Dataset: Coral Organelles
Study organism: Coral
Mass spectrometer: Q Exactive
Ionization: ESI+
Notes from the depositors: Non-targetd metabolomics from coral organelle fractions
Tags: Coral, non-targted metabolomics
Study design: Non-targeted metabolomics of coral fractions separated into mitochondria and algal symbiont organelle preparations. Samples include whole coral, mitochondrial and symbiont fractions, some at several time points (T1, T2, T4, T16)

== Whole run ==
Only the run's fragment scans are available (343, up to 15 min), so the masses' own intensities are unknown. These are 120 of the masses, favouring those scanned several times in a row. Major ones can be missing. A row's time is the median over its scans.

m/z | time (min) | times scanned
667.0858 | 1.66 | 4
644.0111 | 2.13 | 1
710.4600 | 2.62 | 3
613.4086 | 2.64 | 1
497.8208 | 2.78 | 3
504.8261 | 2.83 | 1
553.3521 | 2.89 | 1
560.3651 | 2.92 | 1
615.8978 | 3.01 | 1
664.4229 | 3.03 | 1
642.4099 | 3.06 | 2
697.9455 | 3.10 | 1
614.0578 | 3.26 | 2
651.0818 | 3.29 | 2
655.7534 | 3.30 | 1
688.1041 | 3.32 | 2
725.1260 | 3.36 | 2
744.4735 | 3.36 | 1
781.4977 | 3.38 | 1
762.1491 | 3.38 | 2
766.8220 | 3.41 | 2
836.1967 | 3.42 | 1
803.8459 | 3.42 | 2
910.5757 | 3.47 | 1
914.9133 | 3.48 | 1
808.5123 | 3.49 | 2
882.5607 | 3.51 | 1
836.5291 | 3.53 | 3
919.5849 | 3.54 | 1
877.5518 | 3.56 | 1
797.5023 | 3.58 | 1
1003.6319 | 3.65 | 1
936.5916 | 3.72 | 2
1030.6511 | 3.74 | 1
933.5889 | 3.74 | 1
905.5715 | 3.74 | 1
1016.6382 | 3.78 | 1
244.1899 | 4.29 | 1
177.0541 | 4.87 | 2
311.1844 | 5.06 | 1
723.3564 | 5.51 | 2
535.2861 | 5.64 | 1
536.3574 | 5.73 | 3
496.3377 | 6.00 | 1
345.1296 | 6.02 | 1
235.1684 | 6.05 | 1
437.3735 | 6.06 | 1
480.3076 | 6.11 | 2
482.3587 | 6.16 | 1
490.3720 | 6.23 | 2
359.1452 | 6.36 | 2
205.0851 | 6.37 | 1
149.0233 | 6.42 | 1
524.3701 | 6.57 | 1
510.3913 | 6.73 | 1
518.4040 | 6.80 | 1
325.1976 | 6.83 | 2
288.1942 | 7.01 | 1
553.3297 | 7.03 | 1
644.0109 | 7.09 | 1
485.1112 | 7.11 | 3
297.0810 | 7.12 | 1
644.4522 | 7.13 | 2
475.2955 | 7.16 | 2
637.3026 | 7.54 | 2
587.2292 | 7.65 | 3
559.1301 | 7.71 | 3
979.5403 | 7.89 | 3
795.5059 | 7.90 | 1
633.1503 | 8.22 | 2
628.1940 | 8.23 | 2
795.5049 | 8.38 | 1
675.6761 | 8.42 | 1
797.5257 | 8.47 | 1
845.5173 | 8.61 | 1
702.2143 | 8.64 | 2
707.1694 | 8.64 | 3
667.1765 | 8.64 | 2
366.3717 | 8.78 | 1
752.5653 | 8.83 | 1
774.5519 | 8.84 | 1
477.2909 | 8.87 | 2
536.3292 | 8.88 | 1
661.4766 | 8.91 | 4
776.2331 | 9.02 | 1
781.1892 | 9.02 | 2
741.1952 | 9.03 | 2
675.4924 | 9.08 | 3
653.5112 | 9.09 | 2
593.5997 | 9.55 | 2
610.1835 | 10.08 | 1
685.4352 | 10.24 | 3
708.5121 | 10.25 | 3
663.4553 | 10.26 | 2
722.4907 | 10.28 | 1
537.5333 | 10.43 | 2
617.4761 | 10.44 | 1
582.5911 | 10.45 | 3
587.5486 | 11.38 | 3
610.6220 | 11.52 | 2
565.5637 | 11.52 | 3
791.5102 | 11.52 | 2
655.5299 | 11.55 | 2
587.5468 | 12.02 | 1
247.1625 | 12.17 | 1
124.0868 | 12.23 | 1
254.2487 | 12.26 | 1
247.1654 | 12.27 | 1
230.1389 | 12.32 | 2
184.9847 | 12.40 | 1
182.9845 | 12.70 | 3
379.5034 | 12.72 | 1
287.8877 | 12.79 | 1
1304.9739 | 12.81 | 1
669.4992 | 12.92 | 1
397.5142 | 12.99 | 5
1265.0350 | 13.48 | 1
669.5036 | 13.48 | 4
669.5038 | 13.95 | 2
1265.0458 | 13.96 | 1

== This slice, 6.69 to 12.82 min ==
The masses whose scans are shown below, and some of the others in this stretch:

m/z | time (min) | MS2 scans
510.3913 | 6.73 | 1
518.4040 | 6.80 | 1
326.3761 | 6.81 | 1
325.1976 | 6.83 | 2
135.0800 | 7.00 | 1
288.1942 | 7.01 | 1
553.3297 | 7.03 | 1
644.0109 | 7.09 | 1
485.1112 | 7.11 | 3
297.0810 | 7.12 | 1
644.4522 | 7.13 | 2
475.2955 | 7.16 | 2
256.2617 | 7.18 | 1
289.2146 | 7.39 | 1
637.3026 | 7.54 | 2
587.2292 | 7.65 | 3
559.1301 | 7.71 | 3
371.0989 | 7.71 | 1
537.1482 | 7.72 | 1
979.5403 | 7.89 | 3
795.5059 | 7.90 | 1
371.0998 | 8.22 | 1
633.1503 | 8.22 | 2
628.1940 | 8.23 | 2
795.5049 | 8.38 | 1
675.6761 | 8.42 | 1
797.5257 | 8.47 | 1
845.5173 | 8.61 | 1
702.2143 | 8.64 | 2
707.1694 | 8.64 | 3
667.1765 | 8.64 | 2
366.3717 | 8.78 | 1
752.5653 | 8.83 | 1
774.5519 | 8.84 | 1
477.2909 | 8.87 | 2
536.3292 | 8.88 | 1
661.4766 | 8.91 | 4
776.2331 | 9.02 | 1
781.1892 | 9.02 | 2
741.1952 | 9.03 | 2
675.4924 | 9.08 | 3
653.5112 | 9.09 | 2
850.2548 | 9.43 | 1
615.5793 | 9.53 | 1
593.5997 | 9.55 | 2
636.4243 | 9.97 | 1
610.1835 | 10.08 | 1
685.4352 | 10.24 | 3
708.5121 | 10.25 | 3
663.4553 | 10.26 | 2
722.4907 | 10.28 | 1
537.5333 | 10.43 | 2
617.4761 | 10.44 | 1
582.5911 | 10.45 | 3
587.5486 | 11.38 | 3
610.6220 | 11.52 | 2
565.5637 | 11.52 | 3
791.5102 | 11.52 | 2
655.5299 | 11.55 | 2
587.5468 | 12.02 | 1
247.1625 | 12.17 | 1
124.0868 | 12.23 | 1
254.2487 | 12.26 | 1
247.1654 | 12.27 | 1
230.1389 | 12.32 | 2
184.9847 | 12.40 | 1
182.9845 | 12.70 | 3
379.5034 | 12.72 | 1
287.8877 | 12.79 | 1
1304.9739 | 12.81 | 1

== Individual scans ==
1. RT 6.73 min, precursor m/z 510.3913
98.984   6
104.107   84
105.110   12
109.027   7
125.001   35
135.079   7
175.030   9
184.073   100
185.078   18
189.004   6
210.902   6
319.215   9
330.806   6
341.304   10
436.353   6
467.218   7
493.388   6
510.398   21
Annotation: Likely formula C26H56NO6P ([M+H]+, ion C26H57NO6P+). (p = 0.91). Likely class: Glycerophospholipids. A better scan would help confirm this.
Assigned peaks: 98.984 H4O4P+; 104.107 C5H14NO+; 125.001 C2H6O4P+; 184.073 C5H15NO4P+; 341.304 C21H41O3+; 510.398 precursor

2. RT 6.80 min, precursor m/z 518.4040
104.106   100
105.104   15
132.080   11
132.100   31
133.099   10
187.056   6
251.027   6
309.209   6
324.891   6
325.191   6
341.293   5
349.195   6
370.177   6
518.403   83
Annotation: Best ion formula, uncertain: C28H56NO7+. A better scan would help confirm this.

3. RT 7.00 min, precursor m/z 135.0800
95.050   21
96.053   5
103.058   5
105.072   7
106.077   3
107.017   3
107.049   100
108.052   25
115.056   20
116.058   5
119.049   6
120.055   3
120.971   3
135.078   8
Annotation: Likely formula C9H10O ([M+H]+, ion C9H11O+). (p = 0.70).
Candidates for C9H10O [M+H]+, with the chance of each: anol, CC=Cc1ccc(O)cc1 33%; 2-allylphenol, C=CCc1ccccc1O 3%; other 64%
Assigned peaks: 95.050 C6H7O+ (C3H4 lost); 107.049 C7H7O+ (C2H4 lost); 119.049 C8H7O+ (CH4 lost)

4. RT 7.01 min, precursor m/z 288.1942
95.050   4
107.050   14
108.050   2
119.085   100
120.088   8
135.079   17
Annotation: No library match. No formula scored well. Low-mass fragments fit 119.085 C9H11+, 107.050 C7H7O+.

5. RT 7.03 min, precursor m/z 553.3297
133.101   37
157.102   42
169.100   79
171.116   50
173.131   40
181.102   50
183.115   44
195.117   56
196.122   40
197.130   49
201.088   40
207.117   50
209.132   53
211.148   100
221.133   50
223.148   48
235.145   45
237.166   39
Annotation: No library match. No formula scored well. Low-mass fragments fit 133.101 C10H13+.

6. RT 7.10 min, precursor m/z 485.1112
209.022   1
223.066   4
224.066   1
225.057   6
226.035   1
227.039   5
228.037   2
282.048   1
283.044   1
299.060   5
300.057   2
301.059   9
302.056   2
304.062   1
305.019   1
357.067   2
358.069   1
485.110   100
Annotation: Reads as siloxane background ion. (p = 0.89)

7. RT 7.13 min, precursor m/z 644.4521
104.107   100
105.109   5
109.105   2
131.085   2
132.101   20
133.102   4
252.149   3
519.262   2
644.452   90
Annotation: Likely CCC=CCC=CCC=CCC=CCC=CCC=CCC=CCCCCCC(=O)OCC(O)COC(OCC[N+](C)(C)C)C(=O)[O-] or a close isomer (C38H61NO7, [M+H]+). (p = 0.74).
Assigned peaks: 104.107 C5H14NO+; 132.101 C6H14NO2+; 644.452 precursor

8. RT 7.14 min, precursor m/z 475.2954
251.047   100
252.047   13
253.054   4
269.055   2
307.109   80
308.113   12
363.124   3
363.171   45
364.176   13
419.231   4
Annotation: Likely formula C28H43O4P ([M+H]+, ion C28H44O4P+). (p = 0.89). Likely class: Organic phosphoric acids and derivatives.
Assigned peaks: 251.047 C12H12O4P+; 307.109 C16H20O4P+ (C12H24 lost)

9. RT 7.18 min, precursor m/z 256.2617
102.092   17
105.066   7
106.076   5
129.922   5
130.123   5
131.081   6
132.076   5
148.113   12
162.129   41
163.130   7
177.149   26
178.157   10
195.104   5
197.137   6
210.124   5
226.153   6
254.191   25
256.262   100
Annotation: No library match. No formula scored well.

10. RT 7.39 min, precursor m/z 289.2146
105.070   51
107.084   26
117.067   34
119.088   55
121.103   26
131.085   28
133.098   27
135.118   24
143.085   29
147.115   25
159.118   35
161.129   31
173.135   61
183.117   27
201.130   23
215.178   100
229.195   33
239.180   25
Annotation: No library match. No formula scored well. Low-mass fragments fit 143.085 C11H11+.

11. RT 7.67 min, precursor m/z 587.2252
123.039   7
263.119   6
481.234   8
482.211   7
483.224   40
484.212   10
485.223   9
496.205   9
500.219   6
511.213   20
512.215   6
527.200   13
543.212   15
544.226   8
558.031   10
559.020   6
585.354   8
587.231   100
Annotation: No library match. No formula scored well. Neutral losses: C12H20O10 to 263.119.

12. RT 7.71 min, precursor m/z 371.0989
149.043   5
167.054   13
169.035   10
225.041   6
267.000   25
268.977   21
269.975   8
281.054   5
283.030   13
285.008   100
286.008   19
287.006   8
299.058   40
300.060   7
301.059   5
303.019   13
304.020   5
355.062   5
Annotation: Reads as siloxane background ion. (p = 0.95)

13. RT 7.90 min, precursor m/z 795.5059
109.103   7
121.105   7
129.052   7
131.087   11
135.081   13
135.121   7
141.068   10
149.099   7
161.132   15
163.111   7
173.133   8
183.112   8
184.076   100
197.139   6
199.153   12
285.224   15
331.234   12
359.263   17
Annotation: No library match. No formula scored well. Low-mass fragments fit 173.133 C13H17+, 135.081 C9H11O+.

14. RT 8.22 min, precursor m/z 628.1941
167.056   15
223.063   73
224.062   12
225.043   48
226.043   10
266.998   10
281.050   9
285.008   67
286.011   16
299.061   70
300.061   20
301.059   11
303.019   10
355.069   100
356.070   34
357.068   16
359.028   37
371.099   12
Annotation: Reads as siloxane background ion. (p = 0.95)

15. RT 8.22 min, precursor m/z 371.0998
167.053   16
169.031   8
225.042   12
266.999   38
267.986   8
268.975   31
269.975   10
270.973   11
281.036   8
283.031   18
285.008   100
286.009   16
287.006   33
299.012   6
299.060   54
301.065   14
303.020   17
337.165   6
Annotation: Reads as siloxane background ion. (p = 0.95)

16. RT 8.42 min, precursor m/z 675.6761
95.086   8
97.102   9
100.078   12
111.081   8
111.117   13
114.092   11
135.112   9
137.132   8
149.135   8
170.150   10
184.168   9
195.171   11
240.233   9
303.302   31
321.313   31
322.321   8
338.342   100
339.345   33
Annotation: Best ion formula, uncertain: C44H87N2O2+. Another ion of the same compound would help confirm this.

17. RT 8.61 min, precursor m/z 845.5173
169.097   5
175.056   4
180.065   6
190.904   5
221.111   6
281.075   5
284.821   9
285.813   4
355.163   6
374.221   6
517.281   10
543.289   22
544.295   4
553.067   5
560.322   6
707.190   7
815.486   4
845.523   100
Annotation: Best ion formula, uncertain: C49H74NaO10+. A better scan would help confirm this.

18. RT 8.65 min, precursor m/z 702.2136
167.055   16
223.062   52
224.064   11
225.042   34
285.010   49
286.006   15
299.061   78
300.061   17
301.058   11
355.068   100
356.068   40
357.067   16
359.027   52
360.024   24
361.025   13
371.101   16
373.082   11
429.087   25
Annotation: Reads as siloxane background ion. (p = 0.95)

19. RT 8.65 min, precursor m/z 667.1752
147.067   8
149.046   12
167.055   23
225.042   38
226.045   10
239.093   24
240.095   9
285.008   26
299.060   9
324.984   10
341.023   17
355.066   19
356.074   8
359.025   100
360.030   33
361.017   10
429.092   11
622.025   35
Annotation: Reads as siloxane background ion. (p = 0.95)

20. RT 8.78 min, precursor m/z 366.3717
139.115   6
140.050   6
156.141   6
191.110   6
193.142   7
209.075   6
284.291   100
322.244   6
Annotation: Best ion formula, uncertain: C24H48NO+. A better scan would help confirm this. Some main peaks are unassigned, so the spectrum may be mixed.

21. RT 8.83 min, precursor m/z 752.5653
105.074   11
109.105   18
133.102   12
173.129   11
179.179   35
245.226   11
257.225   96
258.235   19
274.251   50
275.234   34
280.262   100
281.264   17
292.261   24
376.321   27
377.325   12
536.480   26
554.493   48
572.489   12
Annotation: Best ion formula, uncertain: C43H78NO9+. A better scan would help confirm this.

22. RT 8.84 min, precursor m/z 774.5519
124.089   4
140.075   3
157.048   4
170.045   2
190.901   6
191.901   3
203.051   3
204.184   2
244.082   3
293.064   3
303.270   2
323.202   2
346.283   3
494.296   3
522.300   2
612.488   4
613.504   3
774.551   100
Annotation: Best ion formula, uncertain: C43H77NNaO9+. A better scan would help confirm this.

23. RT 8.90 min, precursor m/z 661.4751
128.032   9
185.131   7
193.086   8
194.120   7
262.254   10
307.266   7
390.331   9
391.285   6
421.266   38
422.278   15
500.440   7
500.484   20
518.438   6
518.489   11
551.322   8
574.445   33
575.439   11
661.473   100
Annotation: Best ion formula, uncertain: C36H66N2NaO7+. A better scan would help confirm this.

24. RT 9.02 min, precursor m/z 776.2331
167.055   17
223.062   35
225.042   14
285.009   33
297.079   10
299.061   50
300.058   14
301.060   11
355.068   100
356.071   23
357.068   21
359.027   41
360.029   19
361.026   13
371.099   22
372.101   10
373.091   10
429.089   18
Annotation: Reads as siloxane background ion. (p = 0.95)

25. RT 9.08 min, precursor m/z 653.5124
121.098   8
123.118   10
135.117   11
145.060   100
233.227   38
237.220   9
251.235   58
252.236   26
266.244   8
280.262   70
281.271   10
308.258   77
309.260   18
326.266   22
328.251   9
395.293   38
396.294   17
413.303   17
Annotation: The ion is C37H69N2O7+. A better scan would help confirm this.

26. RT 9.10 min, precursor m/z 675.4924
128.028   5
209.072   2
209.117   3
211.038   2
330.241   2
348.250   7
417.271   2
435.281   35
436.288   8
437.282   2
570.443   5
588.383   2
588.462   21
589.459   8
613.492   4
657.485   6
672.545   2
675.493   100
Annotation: The ion is C37H68N2NaO7+.

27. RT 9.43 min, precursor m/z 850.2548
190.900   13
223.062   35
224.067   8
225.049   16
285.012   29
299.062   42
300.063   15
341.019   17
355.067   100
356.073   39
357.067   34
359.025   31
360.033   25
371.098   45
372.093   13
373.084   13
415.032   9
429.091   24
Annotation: Reads as siloxane background ion. (p = 0.95)

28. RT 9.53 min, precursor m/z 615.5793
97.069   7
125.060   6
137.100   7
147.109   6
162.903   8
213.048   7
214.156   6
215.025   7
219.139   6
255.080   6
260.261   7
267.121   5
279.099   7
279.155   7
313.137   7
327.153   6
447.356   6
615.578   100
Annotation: The ion is C38H76N2NaO2+. Another ion of the same compound would help confirm this.

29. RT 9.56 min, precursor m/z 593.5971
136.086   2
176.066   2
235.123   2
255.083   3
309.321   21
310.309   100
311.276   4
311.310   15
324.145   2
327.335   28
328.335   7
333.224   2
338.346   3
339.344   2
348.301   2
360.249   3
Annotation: Best ion formula, uncertain: C38H77N2O2+. A better scan would help confirm this.

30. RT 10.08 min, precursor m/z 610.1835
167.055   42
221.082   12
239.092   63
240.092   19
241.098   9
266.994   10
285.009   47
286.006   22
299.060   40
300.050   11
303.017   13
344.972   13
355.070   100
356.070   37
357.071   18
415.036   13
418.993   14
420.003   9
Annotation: Reads as siloxane background ion. (p = 0.95)

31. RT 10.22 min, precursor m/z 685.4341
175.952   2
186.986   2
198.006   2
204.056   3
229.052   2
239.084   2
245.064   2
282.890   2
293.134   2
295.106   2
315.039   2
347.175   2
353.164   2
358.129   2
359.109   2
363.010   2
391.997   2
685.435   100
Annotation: Best ion formula, uncertain: C42H63NaO4P+. Another ion of the same compound would help confirm this.

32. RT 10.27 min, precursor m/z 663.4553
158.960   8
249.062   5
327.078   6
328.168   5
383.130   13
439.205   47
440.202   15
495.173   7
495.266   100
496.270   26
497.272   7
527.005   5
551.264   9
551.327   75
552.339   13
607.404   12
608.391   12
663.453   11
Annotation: [M+H]+ of C42H63O4P, probably Tris(2,4-di-tert-butylphenyl)phosphate, CC(C)(C)c1ccc(OP(=O)(Oc2ccc(C(C)(C)C)cc2C(C)(C)C)Oc2ccc(C(C)(C)C)cc2C(C)(C)C)c(C(C)(C)C)c1. (p = 0.79). Likely class: Organic phosphoric acids and derivatives.
Candidates for C42H63O4P [M+H]+, with the chance of each: Tris(2,4-di-tert-butylphenyl)phosphate, CC(C)(C)c1ccc(OP(=O)(Oc2ccc(C(C)(C)C)cc2C(C)(C)C)Oc2ccc(C(C)(C)C)cc2C(C)(C)C)c(C(C)(C)C)c1 79%; other 21%
Assigned peaks: 327.078 C18H16O4P+; 439.205 C26H32O4P+; 495.266 C30H40O4P+ (C12H24 lost); 551.327 C34H48O4P+ (C8H16 lost); 663.453 precursor

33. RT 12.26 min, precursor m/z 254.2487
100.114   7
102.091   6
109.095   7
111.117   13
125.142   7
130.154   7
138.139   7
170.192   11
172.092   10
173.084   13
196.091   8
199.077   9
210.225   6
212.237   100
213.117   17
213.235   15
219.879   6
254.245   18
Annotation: Likely formula C16H31NO ([M+H]+, ion C16H32NO+). A better scan would help confirm this. (p = 0.70).
Assigned peaks: 102.091 C5H12NO+ (C11H20 lost); 111.117 C8H15+ (C8H17NO lost); 212.237 C14H30N+ (C2H2O lost); 254.245 precursor

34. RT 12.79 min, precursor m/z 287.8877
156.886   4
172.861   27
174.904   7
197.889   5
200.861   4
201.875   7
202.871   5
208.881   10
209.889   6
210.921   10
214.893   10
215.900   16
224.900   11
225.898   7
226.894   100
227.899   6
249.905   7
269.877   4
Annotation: Reads as inorganic or metal-containing ion. (p = 0.80)

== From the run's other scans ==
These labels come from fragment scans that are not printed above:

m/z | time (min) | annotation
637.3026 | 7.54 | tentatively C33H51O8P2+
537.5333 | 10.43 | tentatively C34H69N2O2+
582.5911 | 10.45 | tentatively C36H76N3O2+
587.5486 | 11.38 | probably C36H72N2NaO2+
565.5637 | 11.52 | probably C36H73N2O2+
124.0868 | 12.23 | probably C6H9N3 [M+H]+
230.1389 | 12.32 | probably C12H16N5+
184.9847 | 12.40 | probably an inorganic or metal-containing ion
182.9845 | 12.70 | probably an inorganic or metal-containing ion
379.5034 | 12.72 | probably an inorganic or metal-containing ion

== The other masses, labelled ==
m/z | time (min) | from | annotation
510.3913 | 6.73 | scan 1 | probably C26H56NO6P [M+H]+
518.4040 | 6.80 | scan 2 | tentatively C28H56NO7+
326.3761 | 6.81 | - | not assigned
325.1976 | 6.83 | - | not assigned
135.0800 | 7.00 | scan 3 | probably C9H10O [M+H]+
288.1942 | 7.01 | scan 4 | not assigned
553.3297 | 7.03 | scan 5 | not assigned
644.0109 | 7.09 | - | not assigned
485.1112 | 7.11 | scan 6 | probably a siloxane background ion
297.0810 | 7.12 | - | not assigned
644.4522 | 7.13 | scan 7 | likely CCC=CCC=CCC=CCC=CCC=CCC=CCC=CCCCCCC(=O)OCC(O)COC(OCC[N+](C)(C)C)C(=O)[O-] or an isomer, C38H61NO7 [M+H]+
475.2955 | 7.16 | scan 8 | probably C28H43O4P [M+H]+
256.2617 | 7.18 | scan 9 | not assigned
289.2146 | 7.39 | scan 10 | not assigned
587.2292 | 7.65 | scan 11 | not assigned
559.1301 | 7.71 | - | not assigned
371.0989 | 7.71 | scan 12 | probably a siloxane background ion
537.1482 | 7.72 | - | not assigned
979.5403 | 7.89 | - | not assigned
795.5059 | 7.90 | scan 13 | not assigned
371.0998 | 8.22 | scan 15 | probably a siloxane background ion
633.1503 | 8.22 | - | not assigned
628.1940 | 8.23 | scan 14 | probably a siloxane background ion
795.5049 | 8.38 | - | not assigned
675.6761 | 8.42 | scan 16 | tentatively C44H87N2O2+
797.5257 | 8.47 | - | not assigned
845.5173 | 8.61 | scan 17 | tentatively C49H74NaO10+
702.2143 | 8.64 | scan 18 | probably a siloxane background ion
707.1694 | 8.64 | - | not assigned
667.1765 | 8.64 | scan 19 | probably a siloxane background ion
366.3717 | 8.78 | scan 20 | tentatively C24H48NO+ (the spectrum may be mixed)
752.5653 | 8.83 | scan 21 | tentatively C43H78NO9+
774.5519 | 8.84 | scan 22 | tentatively C43H77NNaO9+
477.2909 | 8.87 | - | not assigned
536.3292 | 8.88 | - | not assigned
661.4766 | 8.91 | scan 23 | tentatively C36H66N2NaO7+
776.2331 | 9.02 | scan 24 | probably a siloxane background ion
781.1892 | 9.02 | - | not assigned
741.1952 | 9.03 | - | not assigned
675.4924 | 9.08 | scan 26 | probably C37H68N2NaO7+
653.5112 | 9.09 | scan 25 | probably C37H69N2O7+
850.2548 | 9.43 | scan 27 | probably a siloxane background ion
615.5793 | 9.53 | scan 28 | probably C38H76N2NaO2+
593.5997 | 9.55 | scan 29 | tentatively C38H77N2O2+
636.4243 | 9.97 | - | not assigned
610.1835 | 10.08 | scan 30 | probably a siloxane background ion
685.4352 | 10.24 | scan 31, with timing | probably [M+Na]+ of the molecule that gives 663.4553 (likely Tris(2,4-di-tert-butylphenyl)phosphate), usually a lab contaminant
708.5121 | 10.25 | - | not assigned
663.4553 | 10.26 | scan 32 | likely Tris(2,4-di-tert-butylphenyl)phosphate, C42H63O4P [M+H]+, usually a lab contaminant
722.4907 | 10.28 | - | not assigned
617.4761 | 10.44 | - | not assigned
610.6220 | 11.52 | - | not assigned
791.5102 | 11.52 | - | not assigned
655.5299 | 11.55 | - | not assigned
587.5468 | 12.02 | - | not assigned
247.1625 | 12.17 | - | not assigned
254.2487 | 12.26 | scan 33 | probably C16H31NO [M+H]+
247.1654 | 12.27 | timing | probably [2M+H]+ of the molecule that gives 124.0868 (C6H9N3)
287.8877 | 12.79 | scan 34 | probably an inorganic or metal-containing ion
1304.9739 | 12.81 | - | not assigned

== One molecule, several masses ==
- At 10.26 min, 2 masses probably come from one molecule, likely Tris(2,4-di-tert-butylphenyl)phosphate (C42H63O4P), usually a lab contaminant: 663.4553 [M+H]+ and 685.4352 [M+Na]+.
- At 12.23 min, 2 masses probably come from one molecule, C6H9N3: 124.0868 [M+H]+ and 247.1654 [2M+H]+.